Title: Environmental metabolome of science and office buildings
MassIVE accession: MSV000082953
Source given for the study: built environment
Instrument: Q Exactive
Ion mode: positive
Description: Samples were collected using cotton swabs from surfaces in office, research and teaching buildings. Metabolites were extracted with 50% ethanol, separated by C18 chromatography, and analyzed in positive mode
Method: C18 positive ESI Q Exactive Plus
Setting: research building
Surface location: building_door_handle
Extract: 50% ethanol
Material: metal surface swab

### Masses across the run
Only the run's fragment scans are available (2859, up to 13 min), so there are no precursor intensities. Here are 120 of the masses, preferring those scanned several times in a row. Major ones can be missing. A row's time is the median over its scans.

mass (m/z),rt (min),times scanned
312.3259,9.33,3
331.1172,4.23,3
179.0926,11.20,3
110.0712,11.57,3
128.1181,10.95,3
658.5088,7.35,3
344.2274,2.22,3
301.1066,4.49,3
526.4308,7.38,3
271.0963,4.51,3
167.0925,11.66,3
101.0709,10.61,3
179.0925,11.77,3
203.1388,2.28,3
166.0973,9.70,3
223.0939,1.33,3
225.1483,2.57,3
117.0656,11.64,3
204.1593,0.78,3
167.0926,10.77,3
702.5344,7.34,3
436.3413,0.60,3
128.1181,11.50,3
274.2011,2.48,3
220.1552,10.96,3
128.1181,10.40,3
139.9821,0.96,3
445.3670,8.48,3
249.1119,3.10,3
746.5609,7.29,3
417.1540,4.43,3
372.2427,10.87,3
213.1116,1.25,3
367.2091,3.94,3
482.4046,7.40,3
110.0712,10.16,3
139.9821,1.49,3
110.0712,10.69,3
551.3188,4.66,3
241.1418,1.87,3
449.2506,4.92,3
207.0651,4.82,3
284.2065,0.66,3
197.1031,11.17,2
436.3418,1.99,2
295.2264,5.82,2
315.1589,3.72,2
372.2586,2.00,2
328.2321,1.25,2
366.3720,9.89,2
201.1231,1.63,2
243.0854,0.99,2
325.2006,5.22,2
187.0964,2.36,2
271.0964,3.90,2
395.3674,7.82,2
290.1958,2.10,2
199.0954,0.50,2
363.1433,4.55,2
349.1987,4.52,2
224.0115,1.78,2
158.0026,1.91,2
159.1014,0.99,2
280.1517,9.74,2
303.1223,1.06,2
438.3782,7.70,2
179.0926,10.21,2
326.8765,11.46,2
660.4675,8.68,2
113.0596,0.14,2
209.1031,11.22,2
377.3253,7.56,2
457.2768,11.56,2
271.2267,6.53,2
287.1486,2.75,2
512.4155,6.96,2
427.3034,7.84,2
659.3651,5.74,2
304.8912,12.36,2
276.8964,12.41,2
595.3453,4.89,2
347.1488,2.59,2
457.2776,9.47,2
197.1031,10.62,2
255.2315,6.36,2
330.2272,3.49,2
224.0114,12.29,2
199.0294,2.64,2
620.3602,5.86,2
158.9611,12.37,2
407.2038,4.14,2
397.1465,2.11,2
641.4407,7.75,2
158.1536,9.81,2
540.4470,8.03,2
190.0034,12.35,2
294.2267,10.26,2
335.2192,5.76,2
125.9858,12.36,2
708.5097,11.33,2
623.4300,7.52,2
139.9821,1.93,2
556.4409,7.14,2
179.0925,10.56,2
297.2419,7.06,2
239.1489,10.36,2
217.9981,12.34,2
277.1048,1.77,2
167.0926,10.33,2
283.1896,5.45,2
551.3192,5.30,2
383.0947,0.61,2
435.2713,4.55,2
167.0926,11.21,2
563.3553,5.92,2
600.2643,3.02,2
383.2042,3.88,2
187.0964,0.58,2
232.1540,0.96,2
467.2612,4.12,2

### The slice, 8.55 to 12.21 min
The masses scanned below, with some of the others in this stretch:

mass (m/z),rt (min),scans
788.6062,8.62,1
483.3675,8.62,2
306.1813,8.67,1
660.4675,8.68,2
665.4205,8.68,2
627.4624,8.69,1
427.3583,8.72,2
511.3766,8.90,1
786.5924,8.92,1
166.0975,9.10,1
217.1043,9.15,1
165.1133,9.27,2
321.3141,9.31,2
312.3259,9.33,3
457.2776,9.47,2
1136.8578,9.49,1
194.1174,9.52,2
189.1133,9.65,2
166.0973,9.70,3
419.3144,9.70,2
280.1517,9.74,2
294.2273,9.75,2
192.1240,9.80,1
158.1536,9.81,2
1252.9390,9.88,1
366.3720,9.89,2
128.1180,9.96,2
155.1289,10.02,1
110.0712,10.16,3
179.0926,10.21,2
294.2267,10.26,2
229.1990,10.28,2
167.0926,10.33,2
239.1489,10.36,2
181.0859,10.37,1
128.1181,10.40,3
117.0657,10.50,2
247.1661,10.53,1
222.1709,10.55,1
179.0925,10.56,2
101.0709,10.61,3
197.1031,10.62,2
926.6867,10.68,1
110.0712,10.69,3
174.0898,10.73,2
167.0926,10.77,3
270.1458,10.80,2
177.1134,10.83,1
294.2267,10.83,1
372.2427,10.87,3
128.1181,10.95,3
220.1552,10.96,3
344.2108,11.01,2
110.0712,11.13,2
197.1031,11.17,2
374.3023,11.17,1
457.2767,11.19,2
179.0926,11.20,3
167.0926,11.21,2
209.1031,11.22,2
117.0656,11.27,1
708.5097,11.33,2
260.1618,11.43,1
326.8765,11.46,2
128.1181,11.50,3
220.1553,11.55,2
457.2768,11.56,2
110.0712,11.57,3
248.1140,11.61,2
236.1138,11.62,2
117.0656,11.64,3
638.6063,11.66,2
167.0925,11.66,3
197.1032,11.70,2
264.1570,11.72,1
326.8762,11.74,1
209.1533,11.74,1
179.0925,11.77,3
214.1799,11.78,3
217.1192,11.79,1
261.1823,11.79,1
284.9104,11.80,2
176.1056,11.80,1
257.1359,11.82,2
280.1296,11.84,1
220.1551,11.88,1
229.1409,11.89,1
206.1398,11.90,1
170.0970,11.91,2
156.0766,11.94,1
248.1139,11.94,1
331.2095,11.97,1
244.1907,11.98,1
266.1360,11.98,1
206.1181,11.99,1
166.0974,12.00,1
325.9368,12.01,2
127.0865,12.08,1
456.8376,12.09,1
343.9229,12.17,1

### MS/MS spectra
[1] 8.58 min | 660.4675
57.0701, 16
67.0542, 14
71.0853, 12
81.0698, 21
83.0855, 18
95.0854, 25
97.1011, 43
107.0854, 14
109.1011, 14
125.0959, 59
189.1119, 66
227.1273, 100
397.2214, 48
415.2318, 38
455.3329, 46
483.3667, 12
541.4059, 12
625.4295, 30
Ion C35H66NO10+, likely [M+NH4]+ of C35H62O10; structure open.
Peak assignments: m/z 57.0701 C4H9+; m/z 67.0542 C5H7+; m/z 71.0853 C5H11+; m/z 81.0698 C6H9+; m/z 83.0855 C6H11+; m/z 95.0854 C7H11+; m/z 97.1011 C7H13+; m/z 107.0854 C8H11+; m/z 109.1011 C8H13+; m/z 125.0959 C8H13O+; m/z 189.1119 C9H17O4+; m/z 227.1273 C12H19O4+; m/z 415.2318 C21H35O8+; m/z 483.3667 C28H51O6+; m/z 625.4295 C35H61O9+ (loss of H2O + NH3)

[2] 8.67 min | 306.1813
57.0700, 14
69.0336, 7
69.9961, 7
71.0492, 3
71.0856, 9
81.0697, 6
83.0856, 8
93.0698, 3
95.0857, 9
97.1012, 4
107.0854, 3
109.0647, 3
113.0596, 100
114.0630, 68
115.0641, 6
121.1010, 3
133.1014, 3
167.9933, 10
Small ions: 113.0596 C6H9O2+, 95.0857 C7H11+, 83.0856 C6H11+, 81.0697 C6H9+, 71.0856 C5H11+, 69.0336 C4H5O+, 57.0700 C4H9+. Formula: undetermined. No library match.

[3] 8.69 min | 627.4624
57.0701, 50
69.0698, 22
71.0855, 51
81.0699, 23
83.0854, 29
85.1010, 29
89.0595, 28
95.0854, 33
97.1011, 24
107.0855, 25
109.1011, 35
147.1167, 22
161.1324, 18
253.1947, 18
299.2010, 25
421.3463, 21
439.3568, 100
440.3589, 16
Ion formula C39H63O6+; adduct and structure open. Class: Prenol lipids.
Peak assignments: m/z 57.0701 C4H9+; m/z 69.0698 C5H9+; m/z 71.0855 C5H11+; m/z 81.0699 C6H9+; m/z 83.0854 C6H11+; m/z 85.1010 C6H13+; m/z 95.0854 C7H11+; m/z 97.1011 C7H13+; m/z 107.0855 C8H11+; m/z 109.1011 C8H13+; m/z 147.1167 C11H15+; m/z 161.1324 C12H17+; m/z 253.1947 C19H25+; m/z 299.2010 C20H27O2+; m/z 421.3463 C30H45O+; m/z 439.3568 C30H47O2+

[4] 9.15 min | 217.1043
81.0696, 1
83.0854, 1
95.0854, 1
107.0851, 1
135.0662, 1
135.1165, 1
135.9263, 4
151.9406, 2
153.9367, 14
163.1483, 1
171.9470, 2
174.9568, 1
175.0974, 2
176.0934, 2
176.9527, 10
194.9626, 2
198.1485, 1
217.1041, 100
Small ions: 135.0662 C6H7N4+, 107.0851 C8H11+, 81.0696 C6H9+. Formula: undetermined. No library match.

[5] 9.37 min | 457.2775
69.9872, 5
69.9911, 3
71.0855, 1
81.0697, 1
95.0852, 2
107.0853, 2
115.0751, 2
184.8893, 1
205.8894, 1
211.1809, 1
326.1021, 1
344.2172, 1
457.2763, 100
Small ions: 115.0751 C6H11O2+, 107.0853 C8H11+, 95.0852 C7H11+, 81.0697 C6H9+, 71.0855 C5H11+. Formula: undetermined. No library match.

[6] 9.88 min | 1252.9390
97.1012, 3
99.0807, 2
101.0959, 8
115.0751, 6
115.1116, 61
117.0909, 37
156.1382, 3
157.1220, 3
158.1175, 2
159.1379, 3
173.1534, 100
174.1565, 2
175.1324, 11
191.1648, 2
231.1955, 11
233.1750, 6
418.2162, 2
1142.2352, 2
Small ions: 173.1534 C10H21O2+, 117.0909 C6H13O2+, 115.1116 C7H15O+, 115.0751 C6H11O2+, 101.0959 C6H13O+. Formula: undetermined. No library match.

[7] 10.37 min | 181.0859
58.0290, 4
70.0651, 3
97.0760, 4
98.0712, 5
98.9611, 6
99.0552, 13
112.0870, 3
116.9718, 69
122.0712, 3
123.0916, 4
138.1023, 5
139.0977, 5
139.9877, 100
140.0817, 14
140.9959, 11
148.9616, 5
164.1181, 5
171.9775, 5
Small ions: 140.0817 C6H10N3O+. Formula: undetermined. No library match.

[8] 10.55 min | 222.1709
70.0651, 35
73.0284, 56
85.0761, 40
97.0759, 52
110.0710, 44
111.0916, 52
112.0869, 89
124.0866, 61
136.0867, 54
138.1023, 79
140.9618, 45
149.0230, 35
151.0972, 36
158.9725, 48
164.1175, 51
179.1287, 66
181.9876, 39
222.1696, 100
Ion C11H20N5+, likely [M+H]+ of C11H19N5; structure open.
Peak assignments: m/z 70.0651 C4H8N+; m/z 85.0761 C4H9N2+; m/z 97.0759 C5H9N2+; m/z 110.0710 C5H8N3+; m/z 111.0916 C6H11N2+; m/z 112.0869 C5H10N3+; m/z 124.0866 C6H10N3+ (loss of C5H10N2); m/z 136.0867 C7H10N3+ (loss of C4H10N2); m/z 138.1023 C7H12N3+ (loss of C4H8N2); m/z 151.0972 C7H11N4+ (loss of C4H9N); m/z 164.1175 C9H14N3+ (loss of C2H6N2); m/z 179.1287 C9H15N4+ (loss of C2H5N); m/z 222.1696 precursor

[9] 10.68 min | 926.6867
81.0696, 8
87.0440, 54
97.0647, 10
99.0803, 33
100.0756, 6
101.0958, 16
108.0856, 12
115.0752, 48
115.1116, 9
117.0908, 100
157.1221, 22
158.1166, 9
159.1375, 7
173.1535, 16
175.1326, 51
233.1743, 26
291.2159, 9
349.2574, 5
Small ions: 173.1535 C10H21O2+, 159.1375 C9H19O2+, 157.1221 C9H17O2+, 117.0908 C6H13O2+, 115.1116 C7H15O+, 115.0752 C6H11O2+, 101.0958 C6H13O+, 100.0756 C5H10NO+, 99.0803 C6H11O+, 97.0647 C6H9O+, 87.0440 C4H7O2+, 81.0696 C6H9+. Formula: undetermined. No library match.

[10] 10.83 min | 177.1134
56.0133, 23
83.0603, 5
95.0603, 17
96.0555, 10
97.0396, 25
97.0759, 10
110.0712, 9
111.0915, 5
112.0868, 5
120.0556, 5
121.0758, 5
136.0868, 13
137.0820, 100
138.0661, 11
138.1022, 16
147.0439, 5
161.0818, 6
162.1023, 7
Ion formula probably C9H13N4+. Another ion of the same compound would help confirm this.
Peak assignments: m/z 83.0603 C4H7N2+ (loss of C5H6N2); m/z 95.0603 C5H7N2+ (loss of C4H6N2); m/z 96.0555 C4H6N3+ (loss of C5H7N); m/z 97.0759 C5H9N2+ (loss of C4H4N2); m/z 110.0712 C5H8N3+ (loss of C4H5N); m/z 111.0915 C6H11N2+ (loss of C3H2N2); m/z 112.0868 C5H10N3+ (loss of C4H3N); m/z 120.0556 C6H6N3+ (loss of C3H7N); m/z 121.0758 C7H9N2+ (loss of C2H4N2); m/z 136.0868 C7H10N3+ (loss of C2H3N); m/z 137.0820 C6H9N4+ (loss of C3H4); m/z 138.1022 C7H12N3+ (loss of C2HN); m/z 161.0818 C8H9N4+ (loss of CH4)

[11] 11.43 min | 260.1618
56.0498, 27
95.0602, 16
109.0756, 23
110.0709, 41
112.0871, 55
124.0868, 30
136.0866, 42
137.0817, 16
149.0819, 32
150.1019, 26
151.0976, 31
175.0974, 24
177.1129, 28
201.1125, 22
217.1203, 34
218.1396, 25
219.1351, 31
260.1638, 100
Small ions: 151.0976 C7H11N4+, 149.0819 C7H9N4+, 137.0817 C6H9N4+, 124.0868 C6H10N3+, 112.0871 C5H10N3+, 110.0709 C5H8N3+, 109.0756 C6H9N2+, 95.0602 C5H7N2+, 56.0498 C3H6N+. Candidate ion formulas, none certain: C12H18N7+ 0.23. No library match.

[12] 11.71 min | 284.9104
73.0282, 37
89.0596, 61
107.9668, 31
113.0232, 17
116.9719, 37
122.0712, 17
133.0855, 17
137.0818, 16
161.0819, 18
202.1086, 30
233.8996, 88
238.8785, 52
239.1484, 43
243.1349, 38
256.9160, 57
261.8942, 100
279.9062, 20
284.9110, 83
Reads as inorganic or metal-containing ion. This scan alone may not settle the call.

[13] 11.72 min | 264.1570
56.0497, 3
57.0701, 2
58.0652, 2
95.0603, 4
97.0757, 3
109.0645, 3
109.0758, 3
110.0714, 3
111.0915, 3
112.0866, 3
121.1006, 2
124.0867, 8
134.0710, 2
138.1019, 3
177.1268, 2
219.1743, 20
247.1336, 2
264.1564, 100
Small ions: 121.1006 C9H13+, 112.0866 C5H10N3+, 111.0915 C6H11N2+, 109.0645 C7H9O+, 97.0757 C5H9N2+, 58.0652 C3H8N+, 57.0701 C4H9+, 56.0497 C3H6N+. Formula: undetermined. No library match.

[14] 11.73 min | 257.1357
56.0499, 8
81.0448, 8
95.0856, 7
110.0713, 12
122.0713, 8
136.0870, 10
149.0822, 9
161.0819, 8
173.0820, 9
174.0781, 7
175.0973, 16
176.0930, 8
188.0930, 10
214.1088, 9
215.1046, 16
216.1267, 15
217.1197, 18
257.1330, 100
Small ions: 161.0819 C8H9N4+, 149.0822 C7H9N4+, 136.0870 C7H10N3+, 122.0713 C6H8N3+, 110.0713 C5H8N3+, 95.0856 C7H11+, 81.0448 C4H5N2+, 56.0499 C3H6N+. Formula: undetermined. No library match.

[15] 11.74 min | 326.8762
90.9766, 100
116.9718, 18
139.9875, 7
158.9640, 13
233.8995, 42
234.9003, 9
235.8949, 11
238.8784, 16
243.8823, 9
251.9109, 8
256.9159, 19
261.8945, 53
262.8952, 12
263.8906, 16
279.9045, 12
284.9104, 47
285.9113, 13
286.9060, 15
Reads as inorganic or metal-containing ion.

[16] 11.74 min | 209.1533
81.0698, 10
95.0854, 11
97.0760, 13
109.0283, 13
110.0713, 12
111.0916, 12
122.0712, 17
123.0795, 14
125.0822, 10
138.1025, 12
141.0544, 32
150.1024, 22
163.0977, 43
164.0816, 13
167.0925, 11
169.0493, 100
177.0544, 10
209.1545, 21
Ion formula probably C13H21O2+. The call may need more than this one scan. Much of the strong signal is not assigned to this ion.

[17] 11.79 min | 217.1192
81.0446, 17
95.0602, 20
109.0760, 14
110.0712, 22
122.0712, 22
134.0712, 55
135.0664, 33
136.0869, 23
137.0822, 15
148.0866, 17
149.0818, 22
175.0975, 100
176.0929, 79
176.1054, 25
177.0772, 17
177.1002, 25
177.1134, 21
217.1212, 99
Ion formula probably C10H13N6+.
Peak assignments: m/z 81.0446 C4H5N2+; m/z 95.0602 C5H7N2+; m/z 109.0760 C6H9N2+; m/z 110.0712 C5H8N3+; m/z 122.0712 C6H8N3+ (loss of C4H5N3); m/z 134.0712 C7H8N3+ (loss of C3H5N3); m/z 135.0664 C6H7N4+ (loss of C4H6N2); m/z 136.0869 C7H10N3+ (loss of C3H3N3); m/z 137.0822 C6H9N4+ (loss of C4H4N2); m/z 148.0866 C8H10N3+ (loss of C2H3N3); m/z 149.0818 C7H9N4+ (loss of C3H4N2); m/z 175.0975 C9H11N4+ (loss of CH2N2); m/z 176.0929 C8H10N5+ (loss of C2H3N); m/z 176.1054 C9H12N4+•; m/z 177.1002 C8H11N5+•; m/z 217.1212 precursor

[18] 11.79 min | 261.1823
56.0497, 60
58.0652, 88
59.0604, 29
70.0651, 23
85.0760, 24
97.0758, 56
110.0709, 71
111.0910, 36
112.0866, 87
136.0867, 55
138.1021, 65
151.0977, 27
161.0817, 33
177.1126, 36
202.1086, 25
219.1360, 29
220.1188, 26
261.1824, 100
Mass differences fit C3H6 to 219.1360, C3H9N to 202.1086. Small ions: 161.0817 C8H9N4+, 151.0977 C7H11N4+, 138.1021 C7H12N3+, 136.0867 C7H10N3+, 112.0866 C5H10N3+, 111.0910 C6H11N2+, 110.0709 C5H8N3+, 97.0758 C5H9N2+, 85.0760 C4H9N2+, 70.0651 C4H8N+, 59.0604 C2H7N2+, 58.0652 C3H8N+, 56.0497 C3H6N+. Candidate ion formulas, none certain: C13H21N6+ 0.44. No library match.

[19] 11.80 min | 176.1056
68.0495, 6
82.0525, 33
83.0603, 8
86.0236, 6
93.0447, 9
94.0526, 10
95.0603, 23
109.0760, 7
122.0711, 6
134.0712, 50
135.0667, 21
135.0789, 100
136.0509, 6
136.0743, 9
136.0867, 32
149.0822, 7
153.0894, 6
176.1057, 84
Small ions: 149.0822 C7H9N4+, 136.0867 C7H10N3+, 135.0667 C6H7N4+, 134.0712 C7H8N3+, 122.0711 C6H8N3+, 109.0760 C6H9N2+, 68.0495 C4H6N+. Formula: undetermined. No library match.

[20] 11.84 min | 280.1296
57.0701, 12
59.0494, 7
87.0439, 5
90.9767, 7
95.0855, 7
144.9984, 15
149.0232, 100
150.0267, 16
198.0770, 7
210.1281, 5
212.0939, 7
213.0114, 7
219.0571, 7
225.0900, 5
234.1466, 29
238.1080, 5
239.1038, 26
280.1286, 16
Small ions: 95.0855 C7H11+, 59.0494 C3H7O+, 57.0701 C4H9+. Candidate ion formulas, none certain: C11H23NO5P+ 0.09. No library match.

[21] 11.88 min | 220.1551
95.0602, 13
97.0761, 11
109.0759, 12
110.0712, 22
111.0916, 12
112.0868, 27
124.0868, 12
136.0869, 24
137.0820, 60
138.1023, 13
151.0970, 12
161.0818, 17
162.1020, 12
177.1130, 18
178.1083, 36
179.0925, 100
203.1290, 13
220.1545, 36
Ion formula probably C11H18N5+.
Peak assignments: m/z 95.0602 C5H7N2+; m/z 97.0761 C5H9N2+; m/z 109.0759 C6H9N2+; m/z 110.0712 C5H8N3+; m/z 111.0916 C6H11N2+; m/z 112.0868 C5H10N3+; m/z 124.0868 C6H10N3+ (loss of C5H8N2); m/z 136.0869 C7H10N3+ (loss of C4H8N2); m/z 137.0820 C6H9N4+ (loss of C5H9N); m/z 138.1023 C7H12N3+ (loss of C4H6N2); m/z 151.0970 C7H11N4+ (loss of C4H7N); m/z 161.0818 C8H9N4+ (loss of C3H9N); m/z 162.1020 C9H12N3+ (loss of C2H6N2); m/z 178.1083 C8H12N5+ (loss of C3H6); m/z 203.1290 C11H15N4+ (loss of NH3); m/z 220.1545 precursor

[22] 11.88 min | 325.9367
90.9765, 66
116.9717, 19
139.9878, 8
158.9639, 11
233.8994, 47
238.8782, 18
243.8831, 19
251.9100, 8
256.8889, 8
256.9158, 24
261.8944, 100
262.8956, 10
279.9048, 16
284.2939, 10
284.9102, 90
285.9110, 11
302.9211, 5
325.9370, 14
Reads as inorganic or metal-containing ion.

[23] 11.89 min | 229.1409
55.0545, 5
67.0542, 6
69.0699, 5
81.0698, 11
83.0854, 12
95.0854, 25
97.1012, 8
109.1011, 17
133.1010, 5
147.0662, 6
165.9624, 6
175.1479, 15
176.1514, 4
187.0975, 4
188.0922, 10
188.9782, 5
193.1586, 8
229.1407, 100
Formula: undetermined. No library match.

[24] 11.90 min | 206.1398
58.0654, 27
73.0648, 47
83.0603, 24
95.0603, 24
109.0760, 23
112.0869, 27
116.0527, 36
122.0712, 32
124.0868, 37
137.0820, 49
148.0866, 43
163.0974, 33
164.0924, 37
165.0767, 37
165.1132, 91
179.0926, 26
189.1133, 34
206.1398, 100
Ion formula probably C10H16N5+.
Peak assignments: m/z 58.0654 C3H8N+; m/z 83.0603 C4H7N2+; m/z 95.0603 C5H7N2+; m/z 109.0760 C6H9N2+ (loss of C4H7N3); m/z 112.0869 C5H10N3+ (loss of C5H6N2); m/z 122.0712 C6H8N3+ (loss of C4H8N2); m/z 124.0868 C6H10N3+ (loss of C4H6N2); m/z 137.0820 C6H9N4+ (loss of C4H7N); m/z 148.0866 C8H10N3+ (loss of C2H6N2); m/z 163.0974 C8H11N4+ (loss of C2H5N); m/z 164.0924 C7H10N5+ (loss of C3H6); m/z 165.1132 C8H13N4+ (loss of C2H3N); m/z 189.1133 C10H13N4+ (loss of NH3); m/z 206.1398 precursor

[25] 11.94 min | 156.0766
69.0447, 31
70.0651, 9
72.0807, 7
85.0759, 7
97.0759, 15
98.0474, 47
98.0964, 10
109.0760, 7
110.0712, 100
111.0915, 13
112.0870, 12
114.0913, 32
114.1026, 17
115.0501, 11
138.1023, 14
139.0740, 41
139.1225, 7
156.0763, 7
Tentatively histidine, NC(Cc1c[nH]cn1)C(=O)O (C6H9N3O2, [M+H]+).
Peak assignments: m/z 69.0447 C3H5N2+ (loss of C3H5NO2); m/z 70.0651 C4H8N+ (loss of C2H2N2O2); m/z 72.0807 C4H10N+ (loss of C2N2O2); m/z 85.0759 C4H9N2+ (loss of C2HNO2); m/z 97.0759 C5H9N2+ (loss of CHNO2); m/z 110.0712 C5H8N3+ (loss of CH2O2); m/z 112.0870 C5H10N3+ (loss of CO2); m/z 115.0501 C4H7N2O2+ (loss of C2H3N); m/z 139.0740 C6H9N3O+•; m/z 156.0763 precursor
Structure candidates for C6H9N3O2 [M+H]+, most likely first: histidine, NC(Cc1c[nH]cn1)C(=O)O (0.56); other (0.44)

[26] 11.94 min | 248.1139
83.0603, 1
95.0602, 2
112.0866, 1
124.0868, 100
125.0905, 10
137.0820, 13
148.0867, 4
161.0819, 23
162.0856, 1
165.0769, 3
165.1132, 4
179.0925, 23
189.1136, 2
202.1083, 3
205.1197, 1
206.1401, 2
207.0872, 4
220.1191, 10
Ion formula probably C11H14N5O2+.
Peak assignments: m/z 124.0868 C6H10N3+; m/z 137.0820 C6H9N4+; m/z 148.0867 C8H10N3+; m/z 161.0819 C8H9N4+ (loss of C3H5NO2); m/z 179.0925 C8H11N4O+ (loss of C3H3NO); m/z 220.1191 C10H14N5O+ (loss of CO)

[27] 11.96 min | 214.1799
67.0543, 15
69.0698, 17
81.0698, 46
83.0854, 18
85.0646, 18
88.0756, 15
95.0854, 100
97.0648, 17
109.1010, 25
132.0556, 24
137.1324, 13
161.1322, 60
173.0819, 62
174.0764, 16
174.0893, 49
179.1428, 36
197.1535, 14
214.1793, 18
Ion C12H24NO2+, likely [M+NH4]+ of C12H20O2; structure open.
Peak assignments: m/z 67.0543 C5H7+; m/z 69.0698 C5H9+; m/z 81.0698 C6H9+; m/z 83.0854 C6H11+; m/z 85.0646 C5H9O+; m/z 95.0854 C7H11+; m/z 97.0648 C6H9O+; m/z 109.1010 C8H13+; m/z 137.1324 C10H17+ (loss of C2H7NO2); m/z 161.1322 C12H17+ (loss of 2 H2O + NH3); m/z 179.1428 C12H19O+ (loss of H2O + NH3); m/z 197.1535 C12H21O2+ (loss of NH3); m/z 214.1793 precursor

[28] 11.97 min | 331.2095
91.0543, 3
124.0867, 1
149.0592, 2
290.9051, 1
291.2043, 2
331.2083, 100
Small ions: 124.0867 C6H10N3+, 91.0543 C7H7+. Formula: undetermined. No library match.

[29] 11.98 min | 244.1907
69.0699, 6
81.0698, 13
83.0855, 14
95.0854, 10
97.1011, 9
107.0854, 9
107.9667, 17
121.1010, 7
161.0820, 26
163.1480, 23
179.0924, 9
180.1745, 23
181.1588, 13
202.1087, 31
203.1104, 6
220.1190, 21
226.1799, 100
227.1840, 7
Ion C13H26NO3+, likely [M+H]+ of C13H25NO3; structure open.
Peak assignments: m/z 69.0699 C5H9+; m/z 81.0698 C6H9+; m/z 83.0855 C6H11+; m/z 95.0854 C7H11+; m/z 97.1011 C7H13+; m/z 107.0854 C8H11+; m/z 121.1010 C9H13+; m/z 163.1480 C12H19+; m/z 180.1745 C12H22N+ (loss of CH2O2 + H2O); m/z 181.1588 C12H21O+ (loss of CH5NO2); m/z 226.1799 C13H24NO2+ (loss of H2O)
Structure candidates for C13H25NO3 [M+H]+, most likely first: 13-amino-13-oxotridecanoic acid, NC(=O)CCCCCCCCCCCC(=O)O (in silico) (0.13); 12-formamidododecanoic acid, O=CNCCCCCCCCCCCC(=O)O (0.03); other (0.84)

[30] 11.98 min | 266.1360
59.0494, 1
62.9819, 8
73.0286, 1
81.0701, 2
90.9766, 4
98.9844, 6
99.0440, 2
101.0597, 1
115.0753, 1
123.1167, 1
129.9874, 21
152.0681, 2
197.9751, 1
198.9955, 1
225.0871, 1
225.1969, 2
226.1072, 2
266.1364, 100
Small ions: 123.1167 C9H15+, 115.0753 C6H11O2+, 101.0597 C5H9O2+, 99.0440 C5H7O2+, 81.0701 C6H9+, 73.0286 C3H5O2+, 59.0494 C3H7O+. Formula: undetermined. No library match.

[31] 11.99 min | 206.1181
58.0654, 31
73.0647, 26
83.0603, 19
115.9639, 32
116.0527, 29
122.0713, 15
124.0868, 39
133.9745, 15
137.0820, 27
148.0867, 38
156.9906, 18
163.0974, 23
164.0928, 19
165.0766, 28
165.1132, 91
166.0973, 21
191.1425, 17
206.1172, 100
Ion formula probably C12H16NO2+. The call may need more than this one scan.

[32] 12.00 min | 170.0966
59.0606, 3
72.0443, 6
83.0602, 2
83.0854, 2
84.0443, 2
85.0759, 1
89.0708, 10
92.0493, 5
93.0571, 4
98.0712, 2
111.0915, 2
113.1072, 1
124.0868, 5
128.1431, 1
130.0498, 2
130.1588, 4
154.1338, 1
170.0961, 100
Ion formula probably C12H12N+.

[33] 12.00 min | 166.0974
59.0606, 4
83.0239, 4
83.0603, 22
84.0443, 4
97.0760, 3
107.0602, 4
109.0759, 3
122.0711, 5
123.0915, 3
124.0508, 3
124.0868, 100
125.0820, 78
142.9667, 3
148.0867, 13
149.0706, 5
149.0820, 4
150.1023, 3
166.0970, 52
Ion C8H12N3O+, likely [M+H]+ of C8H11N3O; structure open.
Peak assignments: m/z 59.0606 C2H7N2+; m/z 83.0603 C4H7N2+ (loss of C4H5NO); m/z 122.0711 C6H8N3+ (loss of C2H4O); m/z 124.0868 C6H10N3+ (loss of C2H2O); m/z 148.0867 C8H10N3+ (loss of H2O); m/z 149.0706 C8H9N2O+ (loss of NH3); m/z 166.0970 precursor
Structure candidates for C8H11N3O [M+H]+, most likely first: N-(2,5-dimethylpyrimidin-4-yl)acetamide, CC(=O)Nc1nc(C)ncc1C (in silico) (0.09); CC(=O)Nc1cnc(C)nc1C (in silico) (0.04); CC(=O)Nc1nc(C)cnc1C (in silico) (0.04); other (0.83)

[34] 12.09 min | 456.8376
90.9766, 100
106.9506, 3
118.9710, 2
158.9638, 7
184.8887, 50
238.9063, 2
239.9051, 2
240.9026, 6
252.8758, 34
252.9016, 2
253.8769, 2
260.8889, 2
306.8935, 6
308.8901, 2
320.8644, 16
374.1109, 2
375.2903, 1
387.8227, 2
Reads as inorganic or metal-containing ion.

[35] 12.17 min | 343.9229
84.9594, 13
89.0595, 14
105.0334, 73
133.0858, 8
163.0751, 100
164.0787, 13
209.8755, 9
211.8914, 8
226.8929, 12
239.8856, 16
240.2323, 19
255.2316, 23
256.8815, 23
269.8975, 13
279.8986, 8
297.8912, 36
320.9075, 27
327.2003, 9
Reads as inorganic or metal-containing ion.

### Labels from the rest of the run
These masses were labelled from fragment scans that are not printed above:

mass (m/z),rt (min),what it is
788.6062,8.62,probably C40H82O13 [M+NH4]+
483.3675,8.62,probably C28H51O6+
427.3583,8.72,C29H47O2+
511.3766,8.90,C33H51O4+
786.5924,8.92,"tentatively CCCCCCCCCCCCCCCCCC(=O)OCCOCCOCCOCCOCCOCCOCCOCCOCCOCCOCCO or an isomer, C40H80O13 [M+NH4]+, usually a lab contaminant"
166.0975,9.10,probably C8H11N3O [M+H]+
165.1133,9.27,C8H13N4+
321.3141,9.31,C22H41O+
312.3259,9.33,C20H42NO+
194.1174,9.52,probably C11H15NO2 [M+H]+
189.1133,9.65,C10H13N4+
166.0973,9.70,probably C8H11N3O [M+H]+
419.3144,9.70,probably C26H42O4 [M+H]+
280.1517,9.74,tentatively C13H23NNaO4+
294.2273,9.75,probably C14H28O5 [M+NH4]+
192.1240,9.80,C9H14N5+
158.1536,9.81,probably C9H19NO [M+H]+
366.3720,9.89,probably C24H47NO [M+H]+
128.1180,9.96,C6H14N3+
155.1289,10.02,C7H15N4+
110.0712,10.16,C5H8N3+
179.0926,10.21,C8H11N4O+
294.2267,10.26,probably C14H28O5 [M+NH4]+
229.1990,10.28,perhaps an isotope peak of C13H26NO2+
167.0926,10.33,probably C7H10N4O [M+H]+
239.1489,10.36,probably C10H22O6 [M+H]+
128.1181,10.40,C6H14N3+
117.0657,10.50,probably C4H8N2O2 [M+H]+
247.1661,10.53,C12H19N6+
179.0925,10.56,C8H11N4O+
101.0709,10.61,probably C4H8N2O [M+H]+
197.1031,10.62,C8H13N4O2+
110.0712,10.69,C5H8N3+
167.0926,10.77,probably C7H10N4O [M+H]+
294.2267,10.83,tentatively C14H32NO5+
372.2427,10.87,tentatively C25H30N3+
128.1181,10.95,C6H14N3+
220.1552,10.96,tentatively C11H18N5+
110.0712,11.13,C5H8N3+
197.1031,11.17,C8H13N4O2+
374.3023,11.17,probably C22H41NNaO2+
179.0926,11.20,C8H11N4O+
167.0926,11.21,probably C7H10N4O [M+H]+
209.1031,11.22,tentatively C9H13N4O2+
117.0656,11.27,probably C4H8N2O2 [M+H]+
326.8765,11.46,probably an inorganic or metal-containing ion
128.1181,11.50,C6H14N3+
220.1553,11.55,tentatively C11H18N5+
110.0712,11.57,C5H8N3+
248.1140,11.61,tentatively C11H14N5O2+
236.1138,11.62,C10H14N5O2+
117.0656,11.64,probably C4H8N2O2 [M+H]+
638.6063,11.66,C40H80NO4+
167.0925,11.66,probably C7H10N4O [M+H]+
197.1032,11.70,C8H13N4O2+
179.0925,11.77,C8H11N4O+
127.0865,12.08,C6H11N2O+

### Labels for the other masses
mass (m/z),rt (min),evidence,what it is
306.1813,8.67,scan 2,unlabelled
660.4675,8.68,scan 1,probably C35H62O10 [M+NH4]+
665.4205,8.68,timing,probably [M+Na]+ of the molecule that gives 660.4675 (C35H62O10)
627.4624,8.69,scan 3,C39H63O6+
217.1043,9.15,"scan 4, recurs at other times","unlabelled (perhaps background, or a peak's tail)"
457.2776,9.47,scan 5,unlabelled
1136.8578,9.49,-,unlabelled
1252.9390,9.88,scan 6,unlabelled
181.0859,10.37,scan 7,unlabelled
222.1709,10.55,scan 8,probably C11H19N5 [M+H]+
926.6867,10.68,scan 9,unlabelled
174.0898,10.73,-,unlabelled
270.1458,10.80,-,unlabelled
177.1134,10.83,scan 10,tentatively C9H13N4+
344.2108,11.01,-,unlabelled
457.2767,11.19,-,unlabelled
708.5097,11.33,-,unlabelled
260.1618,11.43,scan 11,unlabelled
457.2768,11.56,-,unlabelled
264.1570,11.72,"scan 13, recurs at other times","unlabelled (perhaps background, or a peak's tail)"
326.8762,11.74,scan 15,probably an inorganic or metal-containing ion
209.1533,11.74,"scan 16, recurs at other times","tentatively C13H21O2+ (the spectrum may be mixed) (perhaps background, or a peak's tail)"
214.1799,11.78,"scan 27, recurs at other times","probably C12H20O2 [M+NH4]+ (perhaps background, or a peak's tail)"
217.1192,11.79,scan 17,tentatively C10H13N6+
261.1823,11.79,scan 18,unlabelled
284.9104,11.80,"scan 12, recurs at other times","probably an inorganic or metal-containing ion (perhaps background, or a peak's tail)"
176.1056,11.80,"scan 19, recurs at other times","unlabelled (perhaps background, or a peak's tail)"
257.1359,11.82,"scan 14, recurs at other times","unlabelled (perhaps background, or a peak's tail)"
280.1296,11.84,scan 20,unlabelled
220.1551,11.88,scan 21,tentatively C11H18N5+
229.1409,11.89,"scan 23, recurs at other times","unlabelled (perhaps background, or a peak's tail)"
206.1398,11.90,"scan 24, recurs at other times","tentatively C10H16N5+ (perhaps background, or a peak's tail)"
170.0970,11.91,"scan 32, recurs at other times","tentatively C12H12N+ (perhaps background, or a peak's tail)"
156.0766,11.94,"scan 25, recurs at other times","tentatively histidine, C6H9N3O2 [M+H]+ (perhaps background, or a peak's tail)"
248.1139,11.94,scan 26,tentatively C11H14N5O2+
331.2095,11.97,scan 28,unlabelled
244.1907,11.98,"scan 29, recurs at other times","probably C13H25NO3 [M+H]+ (perhaps background, or a peak's tail)"
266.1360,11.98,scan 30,unlabelled
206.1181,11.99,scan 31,tentatively C12H16NO2+
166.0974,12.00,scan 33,probably C8H11N3O [M+H]+
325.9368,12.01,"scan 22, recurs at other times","probably an inorganic or metal-containing ion (perhaps background, or a peak's tail)"
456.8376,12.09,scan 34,probably an inorganic or metal-containing ion
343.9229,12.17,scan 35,probably an inorganic or metal-containing ion

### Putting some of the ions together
- At 8.68 min, 2 masses probably come from one molecule, C35H62O10: 660.4675 [M+NH4]+ and 665.4205 [M+Na]+.